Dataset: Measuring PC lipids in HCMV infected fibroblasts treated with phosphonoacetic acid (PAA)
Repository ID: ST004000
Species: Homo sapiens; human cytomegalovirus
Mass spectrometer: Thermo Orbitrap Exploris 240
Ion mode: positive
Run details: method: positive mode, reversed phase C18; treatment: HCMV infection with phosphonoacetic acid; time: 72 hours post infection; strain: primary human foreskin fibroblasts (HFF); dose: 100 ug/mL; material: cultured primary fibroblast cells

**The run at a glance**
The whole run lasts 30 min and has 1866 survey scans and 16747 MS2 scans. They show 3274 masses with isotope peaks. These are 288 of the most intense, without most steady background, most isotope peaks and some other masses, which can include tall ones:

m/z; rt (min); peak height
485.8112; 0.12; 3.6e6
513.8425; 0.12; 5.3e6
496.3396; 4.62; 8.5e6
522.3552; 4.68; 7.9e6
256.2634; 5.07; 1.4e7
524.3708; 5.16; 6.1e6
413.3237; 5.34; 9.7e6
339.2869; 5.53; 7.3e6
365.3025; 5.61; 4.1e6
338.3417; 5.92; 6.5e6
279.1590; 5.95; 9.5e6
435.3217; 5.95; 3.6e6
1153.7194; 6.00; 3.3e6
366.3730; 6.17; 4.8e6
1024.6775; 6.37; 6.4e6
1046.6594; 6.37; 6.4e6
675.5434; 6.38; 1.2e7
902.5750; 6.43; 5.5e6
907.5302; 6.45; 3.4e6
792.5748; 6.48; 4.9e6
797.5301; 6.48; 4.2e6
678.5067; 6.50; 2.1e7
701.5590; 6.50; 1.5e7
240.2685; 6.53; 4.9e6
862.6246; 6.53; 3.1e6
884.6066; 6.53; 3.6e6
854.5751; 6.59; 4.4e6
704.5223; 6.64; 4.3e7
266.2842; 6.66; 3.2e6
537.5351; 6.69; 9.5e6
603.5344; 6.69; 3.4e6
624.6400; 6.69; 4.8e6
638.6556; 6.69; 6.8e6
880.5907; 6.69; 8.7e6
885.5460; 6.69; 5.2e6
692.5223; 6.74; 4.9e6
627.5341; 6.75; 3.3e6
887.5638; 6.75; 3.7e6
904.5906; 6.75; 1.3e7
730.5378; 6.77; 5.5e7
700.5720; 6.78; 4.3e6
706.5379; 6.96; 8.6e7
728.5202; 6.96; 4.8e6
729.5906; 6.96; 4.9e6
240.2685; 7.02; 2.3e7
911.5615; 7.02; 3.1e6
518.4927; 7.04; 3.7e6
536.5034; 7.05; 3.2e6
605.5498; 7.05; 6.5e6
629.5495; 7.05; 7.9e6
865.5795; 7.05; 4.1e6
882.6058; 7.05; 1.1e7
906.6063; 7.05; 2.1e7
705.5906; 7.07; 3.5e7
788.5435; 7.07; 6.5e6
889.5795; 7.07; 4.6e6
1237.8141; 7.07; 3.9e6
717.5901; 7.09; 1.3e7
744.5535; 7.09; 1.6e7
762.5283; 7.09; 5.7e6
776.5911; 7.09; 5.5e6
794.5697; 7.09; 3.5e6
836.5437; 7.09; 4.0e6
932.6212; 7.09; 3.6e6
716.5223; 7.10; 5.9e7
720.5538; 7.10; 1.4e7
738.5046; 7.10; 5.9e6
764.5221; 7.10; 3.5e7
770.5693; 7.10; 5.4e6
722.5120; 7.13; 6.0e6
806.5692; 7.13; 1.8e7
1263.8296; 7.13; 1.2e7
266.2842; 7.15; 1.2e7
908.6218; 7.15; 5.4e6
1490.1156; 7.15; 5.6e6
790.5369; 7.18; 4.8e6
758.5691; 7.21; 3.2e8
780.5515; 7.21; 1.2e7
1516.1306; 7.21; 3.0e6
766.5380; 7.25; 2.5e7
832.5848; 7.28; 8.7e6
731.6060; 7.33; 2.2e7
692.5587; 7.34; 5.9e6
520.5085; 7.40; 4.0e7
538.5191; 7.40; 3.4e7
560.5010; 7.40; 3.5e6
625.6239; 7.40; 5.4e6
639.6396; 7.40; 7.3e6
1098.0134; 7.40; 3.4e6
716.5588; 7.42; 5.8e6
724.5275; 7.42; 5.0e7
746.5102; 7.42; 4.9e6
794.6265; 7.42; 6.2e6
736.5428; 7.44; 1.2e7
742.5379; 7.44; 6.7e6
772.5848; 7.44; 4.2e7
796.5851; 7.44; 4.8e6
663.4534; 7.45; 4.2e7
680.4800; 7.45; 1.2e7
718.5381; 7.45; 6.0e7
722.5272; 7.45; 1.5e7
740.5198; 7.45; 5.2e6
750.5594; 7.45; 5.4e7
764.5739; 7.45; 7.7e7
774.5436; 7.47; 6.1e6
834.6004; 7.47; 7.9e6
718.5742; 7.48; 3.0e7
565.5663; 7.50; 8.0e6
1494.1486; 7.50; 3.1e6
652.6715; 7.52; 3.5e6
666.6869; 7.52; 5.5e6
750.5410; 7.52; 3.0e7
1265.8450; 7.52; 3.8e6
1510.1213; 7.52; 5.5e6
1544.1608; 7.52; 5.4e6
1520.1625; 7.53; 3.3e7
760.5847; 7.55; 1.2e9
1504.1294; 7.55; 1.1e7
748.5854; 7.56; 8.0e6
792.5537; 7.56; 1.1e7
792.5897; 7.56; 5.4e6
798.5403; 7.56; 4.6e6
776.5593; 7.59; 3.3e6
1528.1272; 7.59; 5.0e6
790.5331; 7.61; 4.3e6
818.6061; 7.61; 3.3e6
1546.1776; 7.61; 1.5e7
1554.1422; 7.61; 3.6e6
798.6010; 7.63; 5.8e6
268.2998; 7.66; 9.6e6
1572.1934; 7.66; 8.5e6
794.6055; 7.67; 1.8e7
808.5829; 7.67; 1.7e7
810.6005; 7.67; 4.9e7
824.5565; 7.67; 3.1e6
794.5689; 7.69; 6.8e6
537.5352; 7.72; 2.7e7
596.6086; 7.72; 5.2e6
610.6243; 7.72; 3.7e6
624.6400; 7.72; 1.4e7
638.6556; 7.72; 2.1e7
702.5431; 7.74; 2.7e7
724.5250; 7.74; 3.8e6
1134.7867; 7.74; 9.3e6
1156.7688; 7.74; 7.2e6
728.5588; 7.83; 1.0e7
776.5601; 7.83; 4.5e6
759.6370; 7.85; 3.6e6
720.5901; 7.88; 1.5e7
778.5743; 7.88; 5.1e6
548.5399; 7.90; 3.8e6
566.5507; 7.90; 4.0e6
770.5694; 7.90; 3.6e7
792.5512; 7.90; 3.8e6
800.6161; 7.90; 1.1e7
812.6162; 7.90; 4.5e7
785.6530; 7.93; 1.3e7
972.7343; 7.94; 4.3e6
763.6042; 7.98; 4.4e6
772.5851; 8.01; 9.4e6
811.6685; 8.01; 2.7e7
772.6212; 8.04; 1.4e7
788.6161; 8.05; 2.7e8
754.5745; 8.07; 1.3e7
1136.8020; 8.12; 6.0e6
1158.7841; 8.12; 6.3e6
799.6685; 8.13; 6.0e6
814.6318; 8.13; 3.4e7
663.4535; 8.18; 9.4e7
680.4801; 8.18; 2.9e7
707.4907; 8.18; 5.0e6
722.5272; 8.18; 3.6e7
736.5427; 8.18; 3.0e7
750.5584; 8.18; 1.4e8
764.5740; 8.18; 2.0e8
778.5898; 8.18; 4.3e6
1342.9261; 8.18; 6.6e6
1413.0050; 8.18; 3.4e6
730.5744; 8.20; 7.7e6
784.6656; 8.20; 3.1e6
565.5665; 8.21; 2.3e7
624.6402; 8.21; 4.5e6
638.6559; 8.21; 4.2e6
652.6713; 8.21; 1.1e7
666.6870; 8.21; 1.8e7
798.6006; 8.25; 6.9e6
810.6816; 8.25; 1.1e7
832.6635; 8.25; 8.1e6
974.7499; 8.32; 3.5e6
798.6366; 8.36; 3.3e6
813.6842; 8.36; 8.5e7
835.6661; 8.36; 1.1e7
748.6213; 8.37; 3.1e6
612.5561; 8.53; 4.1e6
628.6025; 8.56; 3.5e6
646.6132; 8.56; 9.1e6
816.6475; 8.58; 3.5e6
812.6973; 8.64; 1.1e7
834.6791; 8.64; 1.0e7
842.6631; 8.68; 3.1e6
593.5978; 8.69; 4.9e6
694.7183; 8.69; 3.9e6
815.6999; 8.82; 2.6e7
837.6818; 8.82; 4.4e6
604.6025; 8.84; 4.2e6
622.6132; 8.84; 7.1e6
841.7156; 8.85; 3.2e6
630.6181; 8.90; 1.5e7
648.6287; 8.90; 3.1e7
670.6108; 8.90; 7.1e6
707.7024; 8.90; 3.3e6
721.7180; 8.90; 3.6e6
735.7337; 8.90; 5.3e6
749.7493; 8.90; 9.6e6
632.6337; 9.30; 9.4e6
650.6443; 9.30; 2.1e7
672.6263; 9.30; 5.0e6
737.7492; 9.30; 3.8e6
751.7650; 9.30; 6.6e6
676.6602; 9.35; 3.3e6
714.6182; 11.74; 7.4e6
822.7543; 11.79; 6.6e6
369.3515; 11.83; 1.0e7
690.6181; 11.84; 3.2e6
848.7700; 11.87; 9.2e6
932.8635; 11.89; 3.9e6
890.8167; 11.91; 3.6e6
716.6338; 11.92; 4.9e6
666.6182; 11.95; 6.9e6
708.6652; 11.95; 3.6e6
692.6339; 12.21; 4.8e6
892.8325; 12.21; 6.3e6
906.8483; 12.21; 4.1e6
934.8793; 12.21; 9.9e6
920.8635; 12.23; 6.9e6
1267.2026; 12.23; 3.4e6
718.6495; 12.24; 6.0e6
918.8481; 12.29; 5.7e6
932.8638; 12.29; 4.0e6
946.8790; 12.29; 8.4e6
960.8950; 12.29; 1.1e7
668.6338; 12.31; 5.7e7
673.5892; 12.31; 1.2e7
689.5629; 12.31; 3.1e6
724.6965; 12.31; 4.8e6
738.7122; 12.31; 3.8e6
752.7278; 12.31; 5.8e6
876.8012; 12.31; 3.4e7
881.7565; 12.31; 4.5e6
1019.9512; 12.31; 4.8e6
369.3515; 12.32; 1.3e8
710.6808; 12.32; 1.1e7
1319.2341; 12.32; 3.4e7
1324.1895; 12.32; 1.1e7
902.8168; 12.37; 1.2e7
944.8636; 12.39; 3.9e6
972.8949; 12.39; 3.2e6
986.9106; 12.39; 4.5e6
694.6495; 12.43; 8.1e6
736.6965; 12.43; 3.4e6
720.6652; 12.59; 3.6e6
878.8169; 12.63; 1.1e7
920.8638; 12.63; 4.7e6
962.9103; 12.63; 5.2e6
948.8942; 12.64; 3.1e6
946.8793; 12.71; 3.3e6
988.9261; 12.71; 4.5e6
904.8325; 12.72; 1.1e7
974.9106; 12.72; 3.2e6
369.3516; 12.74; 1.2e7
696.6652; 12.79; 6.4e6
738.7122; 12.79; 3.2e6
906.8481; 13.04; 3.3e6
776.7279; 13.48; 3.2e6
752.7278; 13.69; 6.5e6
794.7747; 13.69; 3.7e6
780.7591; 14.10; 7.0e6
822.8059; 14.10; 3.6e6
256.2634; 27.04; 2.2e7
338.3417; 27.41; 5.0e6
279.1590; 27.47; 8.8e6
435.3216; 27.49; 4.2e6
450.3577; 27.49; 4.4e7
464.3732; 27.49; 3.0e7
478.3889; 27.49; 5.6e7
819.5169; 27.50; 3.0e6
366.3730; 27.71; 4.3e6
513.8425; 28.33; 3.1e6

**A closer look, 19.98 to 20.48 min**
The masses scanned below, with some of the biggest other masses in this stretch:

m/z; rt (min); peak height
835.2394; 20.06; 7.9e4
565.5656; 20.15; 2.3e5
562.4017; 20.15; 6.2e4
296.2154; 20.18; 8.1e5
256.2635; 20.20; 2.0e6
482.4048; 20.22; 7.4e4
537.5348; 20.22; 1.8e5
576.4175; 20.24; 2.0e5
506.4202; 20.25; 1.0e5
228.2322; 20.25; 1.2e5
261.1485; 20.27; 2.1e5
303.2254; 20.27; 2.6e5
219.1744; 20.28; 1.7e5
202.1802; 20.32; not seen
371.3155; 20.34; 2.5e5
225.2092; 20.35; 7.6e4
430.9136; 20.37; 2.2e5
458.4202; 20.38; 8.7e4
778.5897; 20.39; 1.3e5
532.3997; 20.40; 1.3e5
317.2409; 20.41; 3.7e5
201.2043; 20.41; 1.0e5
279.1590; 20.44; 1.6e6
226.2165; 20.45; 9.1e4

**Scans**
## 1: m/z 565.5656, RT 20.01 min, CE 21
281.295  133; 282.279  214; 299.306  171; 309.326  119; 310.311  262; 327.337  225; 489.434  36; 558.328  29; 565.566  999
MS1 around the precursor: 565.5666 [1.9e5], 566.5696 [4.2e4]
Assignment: Likely N-[2-(hexadecanoylamino)ethyl]octadecanamide, CCCCCCCCCCCCCCCCCC(=O)NCCNC(=O)CCCCCCCCCCCCCCC or a close isomer (C36H72N2O2, [M+H]+). Class: Fatty Acyls.
Peak formulas, by exact mass: 565.566 C36H73N2O2+ precursor | 327.337 C20H43N2O+ | 310.311 C20H40NO+ | 309.326 C20H41N2+ | 299.306 C18H39N2O+ | 282.279 C18H36NO+ | 281.295 C18H37N2+

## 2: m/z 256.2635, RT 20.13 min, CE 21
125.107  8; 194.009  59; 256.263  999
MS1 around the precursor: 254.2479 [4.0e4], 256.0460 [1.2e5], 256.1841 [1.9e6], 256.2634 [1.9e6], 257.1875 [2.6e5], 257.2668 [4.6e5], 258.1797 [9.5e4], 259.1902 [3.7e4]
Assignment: Ion formula C16H34NO+; adduct and structure open. Possibly formed in the source. The spectrum may be mixed.

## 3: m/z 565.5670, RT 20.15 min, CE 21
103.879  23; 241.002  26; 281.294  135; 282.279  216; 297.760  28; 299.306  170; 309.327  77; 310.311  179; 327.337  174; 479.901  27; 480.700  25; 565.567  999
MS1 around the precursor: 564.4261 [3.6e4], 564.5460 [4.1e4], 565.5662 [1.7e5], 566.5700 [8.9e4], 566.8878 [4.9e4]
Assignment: Likely N-[2-(hexadecanoylamino)ethyl]octadecanamide, CCCCCCCCCCCCCCCCCC(=O)NCCNC(=O)CCCCCCCCCCCCCCC or a close isomer (C36H72N2O2, [M+H]+).
Peak formulas, by exact mass: 565.567 C36H73N2O2+ precursor | 327.337 C20H43N2O+ | 310.311 C20H40NO+ | 309.327 C20H41N2+ | 299.306 C18H39N2O+ | 282.279 C18H36NO+ | 281.294 C18H37N2+

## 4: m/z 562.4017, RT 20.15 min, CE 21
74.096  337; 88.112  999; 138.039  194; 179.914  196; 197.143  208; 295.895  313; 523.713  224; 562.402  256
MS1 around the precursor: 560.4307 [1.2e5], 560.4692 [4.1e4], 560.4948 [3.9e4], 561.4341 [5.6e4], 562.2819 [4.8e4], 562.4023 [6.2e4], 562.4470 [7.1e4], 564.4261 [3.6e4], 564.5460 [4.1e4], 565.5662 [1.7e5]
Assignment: Not annotated. The spectrum may be mixed.

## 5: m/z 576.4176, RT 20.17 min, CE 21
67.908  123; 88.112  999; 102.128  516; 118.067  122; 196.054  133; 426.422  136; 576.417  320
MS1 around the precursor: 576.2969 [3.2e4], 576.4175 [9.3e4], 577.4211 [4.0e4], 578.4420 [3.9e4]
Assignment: No confident match or formula.

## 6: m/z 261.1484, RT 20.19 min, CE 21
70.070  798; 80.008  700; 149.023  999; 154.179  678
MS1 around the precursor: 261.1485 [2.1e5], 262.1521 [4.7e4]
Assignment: Best ion formula, uncertain: C16H21O3+.

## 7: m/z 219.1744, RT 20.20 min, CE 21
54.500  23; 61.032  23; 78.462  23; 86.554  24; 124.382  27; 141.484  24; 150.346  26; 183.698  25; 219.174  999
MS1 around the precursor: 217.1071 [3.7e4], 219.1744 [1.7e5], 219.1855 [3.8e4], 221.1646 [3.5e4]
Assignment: Best ion formula, uncertain: C15H23O+. This scan alone may not settle the call.

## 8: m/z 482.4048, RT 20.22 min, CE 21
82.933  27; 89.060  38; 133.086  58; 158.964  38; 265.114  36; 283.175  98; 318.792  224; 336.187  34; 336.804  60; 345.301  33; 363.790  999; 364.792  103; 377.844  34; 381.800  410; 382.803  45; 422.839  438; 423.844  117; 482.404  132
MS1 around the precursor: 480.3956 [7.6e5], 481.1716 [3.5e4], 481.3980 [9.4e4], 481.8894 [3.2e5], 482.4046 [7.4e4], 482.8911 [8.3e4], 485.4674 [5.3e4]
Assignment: Best ion formula, uncertain: C25H56NO7+. This spectrum alone may not be enough to confirm it. Much of the strong signal is not assigned to this ion. The spectrum may be mixed.

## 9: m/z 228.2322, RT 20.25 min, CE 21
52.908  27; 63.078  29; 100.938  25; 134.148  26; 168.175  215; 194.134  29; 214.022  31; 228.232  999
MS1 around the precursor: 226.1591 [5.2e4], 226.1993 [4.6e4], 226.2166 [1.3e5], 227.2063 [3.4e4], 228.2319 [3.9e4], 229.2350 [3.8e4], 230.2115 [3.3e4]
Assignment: Unassigned.

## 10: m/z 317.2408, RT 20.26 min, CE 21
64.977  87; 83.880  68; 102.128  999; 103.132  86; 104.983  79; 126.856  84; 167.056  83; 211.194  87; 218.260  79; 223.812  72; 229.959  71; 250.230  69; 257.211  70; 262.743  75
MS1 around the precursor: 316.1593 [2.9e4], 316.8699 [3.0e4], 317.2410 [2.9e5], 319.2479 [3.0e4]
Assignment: Unknown.

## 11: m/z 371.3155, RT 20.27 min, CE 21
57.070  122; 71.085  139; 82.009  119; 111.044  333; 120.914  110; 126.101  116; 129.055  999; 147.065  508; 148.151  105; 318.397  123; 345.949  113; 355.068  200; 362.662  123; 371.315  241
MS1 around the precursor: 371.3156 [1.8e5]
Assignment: [M+H]+ of C22H42O4, probably Di(2-ethylhexyl) adipate, CCCCC(CC)COC(=O)CCCCC(=O)OCC(CC)CCCC. Class: Fatty Acyls.
Peak formulas, by exact mass: 371.315 C22H43O4+ precursor | 147.065 C6H11O4+ | 129.055 C6H9O3+ | 111.044 C6H7O2+ | 71.085 C5H11+ | 57.070 C4H9+ (*CCCC)
Possible structures for C22H42O4 [M+H]+ (probability): Di(2-ethylhexyl) adipate, CCCCC(CC)COC(=O)CCCCC(=O)OCC(CC)CCCC (0.86) | Dioctyl adipate, CCCCCCCCOC(=O)CCCCC(=O)OCCCCCCCC (0.03) | not listed (0.11)

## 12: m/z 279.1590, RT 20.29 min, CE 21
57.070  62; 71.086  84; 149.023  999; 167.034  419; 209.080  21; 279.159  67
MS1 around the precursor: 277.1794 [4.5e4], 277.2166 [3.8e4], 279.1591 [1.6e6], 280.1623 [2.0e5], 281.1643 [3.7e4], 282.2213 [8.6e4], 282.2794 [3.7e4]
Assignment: Tentatively MEHP, CCCCC(CC)COC(=O)c1ccccc1C(=O)O (C16H22O4, [M+H]+). Class: Benzene and substituted derivatives.
Peak formulas, by exact mass: 279.159 C16H23O4+ precursor | 167.034 C8H7O4+ (C8H16 lost) | 149.023 C8H5O3+ (C8H18O lost) | 71.086 C5H11+ | 57.070 C4H9+
Possible structures for C16H22O4 [M+H]+ (probability): MEHP, CCCCC(CC)COC(=O)c1ccccc1C(=O)O (0.67) | Octyl hydrogen phthalate, CCCCCCCCOC(=O)c1ccccc1C(=O)O (0.04) | not listed (0.29)

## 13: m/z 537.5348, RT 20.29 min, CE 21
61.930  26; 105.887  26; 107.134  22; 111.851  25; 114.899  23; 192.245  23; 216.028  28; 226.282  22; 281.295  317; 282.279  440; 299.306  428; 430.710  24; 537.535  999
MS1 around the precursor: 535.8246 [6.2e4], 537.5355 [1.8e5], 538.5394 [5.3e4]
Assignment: Likely N-[2-(hexadecanoylamino)ethyl]hexadecanamide, CCCCCCCCCCCCCCCC(=O)NCCNC(=O)CCCCCCCCCCCCCCC or a close isomer (C34H68N2O2, [M+H]+). Class: Fatty Acyls.
Peak formulas, by exact mass: 537.535 C34H69N2O2+ precursor | 299.306 C18H39N2O+ | 282.279 C18H36NO+ | 281.295 C18H37N2+

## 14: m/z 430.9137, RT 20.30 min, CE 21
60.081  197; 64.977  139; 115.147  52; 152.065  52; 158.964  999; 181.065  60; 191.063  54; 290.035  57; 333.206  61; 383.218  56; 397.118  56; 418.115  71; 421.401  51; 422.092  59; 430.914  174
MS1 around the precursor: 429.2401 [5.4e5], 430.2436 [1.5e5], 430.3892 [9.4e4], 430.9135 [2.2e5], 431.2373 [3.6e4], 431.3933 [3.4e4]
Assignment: Likely salt cluster ion. This scan alone may not settle the call. The spectrum may be mixed.

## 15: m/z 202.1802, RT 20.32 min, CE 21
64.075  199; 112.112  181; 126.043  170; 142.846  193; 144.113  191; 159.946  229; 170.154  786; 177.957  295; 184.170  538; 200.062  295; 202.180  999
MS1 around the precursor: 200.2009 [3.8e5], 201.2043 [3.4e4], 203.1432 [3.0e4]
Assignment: Best ion formula, uncertain: C11H24NO2+. This spectrum alone may not be enough to confirm it.
Peak formulas, by exact mass: 202.180 C11H24NO2+ precursor | 184.170 C11H22NO+ (H2O lost) | 170.154 C10H20NO+ (CH4O lost) | 112.112 C7H14N+ (C4H10O2 lost)
Possible structures for C11H23NO2 [M+H]+ (probability): 11-aminoundecanoicacid, NCCCCCCCCCCC(=O)O (0.16) | not listed (0.84)

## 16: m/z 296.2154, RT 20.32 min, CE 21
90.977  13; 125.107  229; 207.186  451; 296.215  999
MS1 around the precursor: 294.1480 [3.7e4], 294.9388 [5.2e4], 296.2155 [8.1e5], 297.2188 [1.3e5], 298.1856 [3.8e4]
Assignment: Tentative formulas, best first: C16H30N3S+ 0.75. If C16H30N3S+: assigned product ions: 207.186 C13H23N2+, 125.107 C7H13N2+.

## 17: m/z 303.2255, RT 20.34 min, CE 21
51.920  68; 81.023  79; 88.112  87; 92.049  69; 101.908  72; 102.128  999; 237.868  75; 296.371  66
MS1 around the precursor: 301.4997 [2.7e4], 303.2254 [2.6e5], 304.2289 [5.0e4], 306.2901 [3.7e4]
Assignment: No annotation.

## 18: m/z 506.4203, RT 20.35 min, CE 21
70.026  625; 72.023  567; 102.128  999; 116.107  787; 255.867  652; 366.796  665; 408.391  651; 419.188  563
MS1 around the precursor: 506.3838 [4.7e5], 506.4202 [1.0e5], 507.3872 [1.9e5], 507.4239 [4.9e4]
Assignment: Best ion formula, uncertain: C31H56NO4+. Much of the strong signal is not assigned to this ion. The spectrum may be mixed.

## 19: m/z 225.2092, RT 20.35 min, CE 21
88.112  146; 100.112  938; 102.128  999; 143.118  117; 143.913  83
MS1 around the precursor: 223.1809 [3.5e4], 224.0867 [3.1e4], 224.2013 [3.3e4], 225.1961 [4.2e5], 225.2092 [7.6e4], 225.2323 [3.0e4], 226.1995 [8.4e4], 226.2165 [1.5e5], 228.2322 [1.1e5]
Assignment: Unknown. The spectrum may be mixed.

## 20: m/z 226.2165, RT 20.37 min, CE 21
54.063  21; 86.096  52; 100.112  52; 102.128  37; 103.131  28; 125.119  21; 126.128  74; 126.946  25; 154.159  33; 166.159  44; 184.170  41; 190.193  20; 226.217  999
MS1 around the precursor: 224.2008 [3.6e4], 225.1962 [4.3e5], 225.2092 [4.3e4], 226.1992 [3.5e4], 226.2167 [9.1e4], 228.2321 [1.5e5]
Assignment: Best ion formula, uncertain: C14H28NO+.
Peak formulas, by exact mass: 226.217 C14H28NO+ precursor | 184.170 C11H22NO+ (C3H6 lost) | 166.159 C11H20N+ (C3H8O lost) | 154.159 C10H20N+ (C4H8O lost) | 126.128 C8H16N+ (C6H12O lost) | 102.128 C6H16N+ (C8H12O lost) | 100.112 C6H14N+ (C8H14O lost) | 86.096 C5H12N+ (C9H16O lost)

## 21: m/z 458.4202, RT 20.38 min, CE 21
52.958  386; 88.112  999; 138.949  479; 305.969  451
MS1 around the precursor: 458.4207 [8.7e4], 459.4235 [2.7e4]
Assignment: Best ion formula, uncertain: C27H56NO4+. Much of the strong signal is not assigned to this ion.

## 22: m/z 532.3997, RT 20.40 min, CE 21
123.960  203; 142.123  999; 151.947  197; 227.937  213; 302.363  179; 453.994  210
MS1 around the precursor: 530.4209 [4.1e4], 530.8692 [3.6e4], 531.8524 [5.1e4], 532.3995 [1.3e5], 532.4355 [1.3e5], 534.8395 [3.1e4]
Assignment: Best ion formula, uncertain: C32H54NO5+. This scan alone may not settle the call. The spectrum may be mixed.

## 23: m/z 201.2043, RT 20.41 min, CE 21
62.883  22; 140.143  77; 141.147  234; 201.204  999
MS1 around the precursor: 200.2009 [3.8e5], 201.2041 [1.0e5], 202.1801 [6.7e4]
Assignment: Ion formula C12H26NO+; adduct and structure open. What was isolated is the M+1 isotope of that ion.

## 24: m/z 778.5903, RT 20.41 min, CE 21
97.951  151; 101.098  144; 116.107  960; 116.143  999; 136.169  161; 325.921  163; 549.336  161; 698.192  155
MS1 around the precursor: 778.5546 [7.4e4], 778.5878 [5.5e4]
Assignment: Unassigned. The spectrum may be mixed.

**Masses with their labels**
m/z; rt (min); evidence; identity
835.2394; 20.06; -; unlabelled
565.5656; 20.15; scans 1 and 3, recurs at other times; likely N-[2-(hexadecanoylamino)ethyl]octadecanamide or an isomer, C36H72N2O2 [M+H]+, usually a lab contaminant (perhaps background, or a peak's tail)
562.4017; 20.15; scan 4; unlabelled
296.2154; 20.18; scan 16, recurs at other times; unlabelled (perhaps background, or a peak's tail)
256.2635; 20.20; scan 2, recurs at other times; probably C16H34NO+ (the spectrum may be mixed) (perhaps background, or a peak's tail)
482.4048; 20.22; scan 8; tentatively C25H56NO7+ (the spectrum may be mixed)
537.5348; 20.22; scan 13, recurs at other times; likely N-[2-(hexadecanoylamino)ethyl]hexadecanamide or an isomer, C34H68N2O2 [M+H]+, usually a lab contaminant (perhaps background, or a peak's tail)
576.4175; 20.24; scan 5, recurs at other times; unlabelled (perhaps background, or a peak's tail)
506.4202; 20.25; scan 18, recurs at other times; tentatively C31H56NO4+ (the spectrum may be mixed) (perhaps background, or a peak's tail)
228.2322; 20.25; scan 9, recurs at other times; unlabelled (perhaps background, or a peak's tail)
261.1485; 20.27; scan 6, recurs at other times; tentatively C16H21O3+ (perhaps background, or a peak's tail)
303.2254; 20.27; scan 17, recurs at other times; unlabelled (perhaps background, or a peak's tail)
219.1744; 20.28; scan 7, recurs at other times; tentatively C15H23O+ (perhaps background, or a peak's tail)
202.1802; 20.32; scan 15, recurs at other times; tentatively C11H24NO2+ (not in the survey scan, so doubtful) (perhaps background, or a peak's tail)
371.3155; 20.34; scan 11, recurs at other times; likely Di(2-ethylhexyl) adipate, C22H42O4 [M+H]+, usually a lab contaminant (perhaps background, or a peak's tail)
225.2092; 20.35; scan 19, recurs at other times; unlabelled (perhaps background, or a peak's tail)
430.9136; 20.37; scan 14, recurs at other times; probably a salt cluster ion (perhaps background, or a peak's tail)
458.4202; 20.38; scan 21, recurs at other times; tentatively C27H56NO4+ (the spectrum may be mixed) (perhaps background, or a peak's tail)
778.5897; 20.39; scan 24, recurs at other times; unlabelled (perhaps background, or a peak's tail)
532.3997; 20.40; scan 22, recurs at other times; tentatively C32H54NO5+ (the spectrum may be mixed) (perhaps background, or a peak's tail)
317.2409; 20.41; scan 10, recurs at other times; unlabelled (perhaps background, or a peak's tail)
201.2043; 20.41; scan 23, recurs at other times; perhaps an isotope peak of C12H26NO+ (perhaps background, or a peak's tail)
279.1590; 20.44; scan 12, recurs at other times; tentatively MEHP, C16H22O4 [M+H]+, usually a lab contaminant (perhaps background, or a peak's tail)
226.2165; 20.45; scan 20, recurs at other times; tentatively C14H28NO+ (perhaps background, or a peak's tail)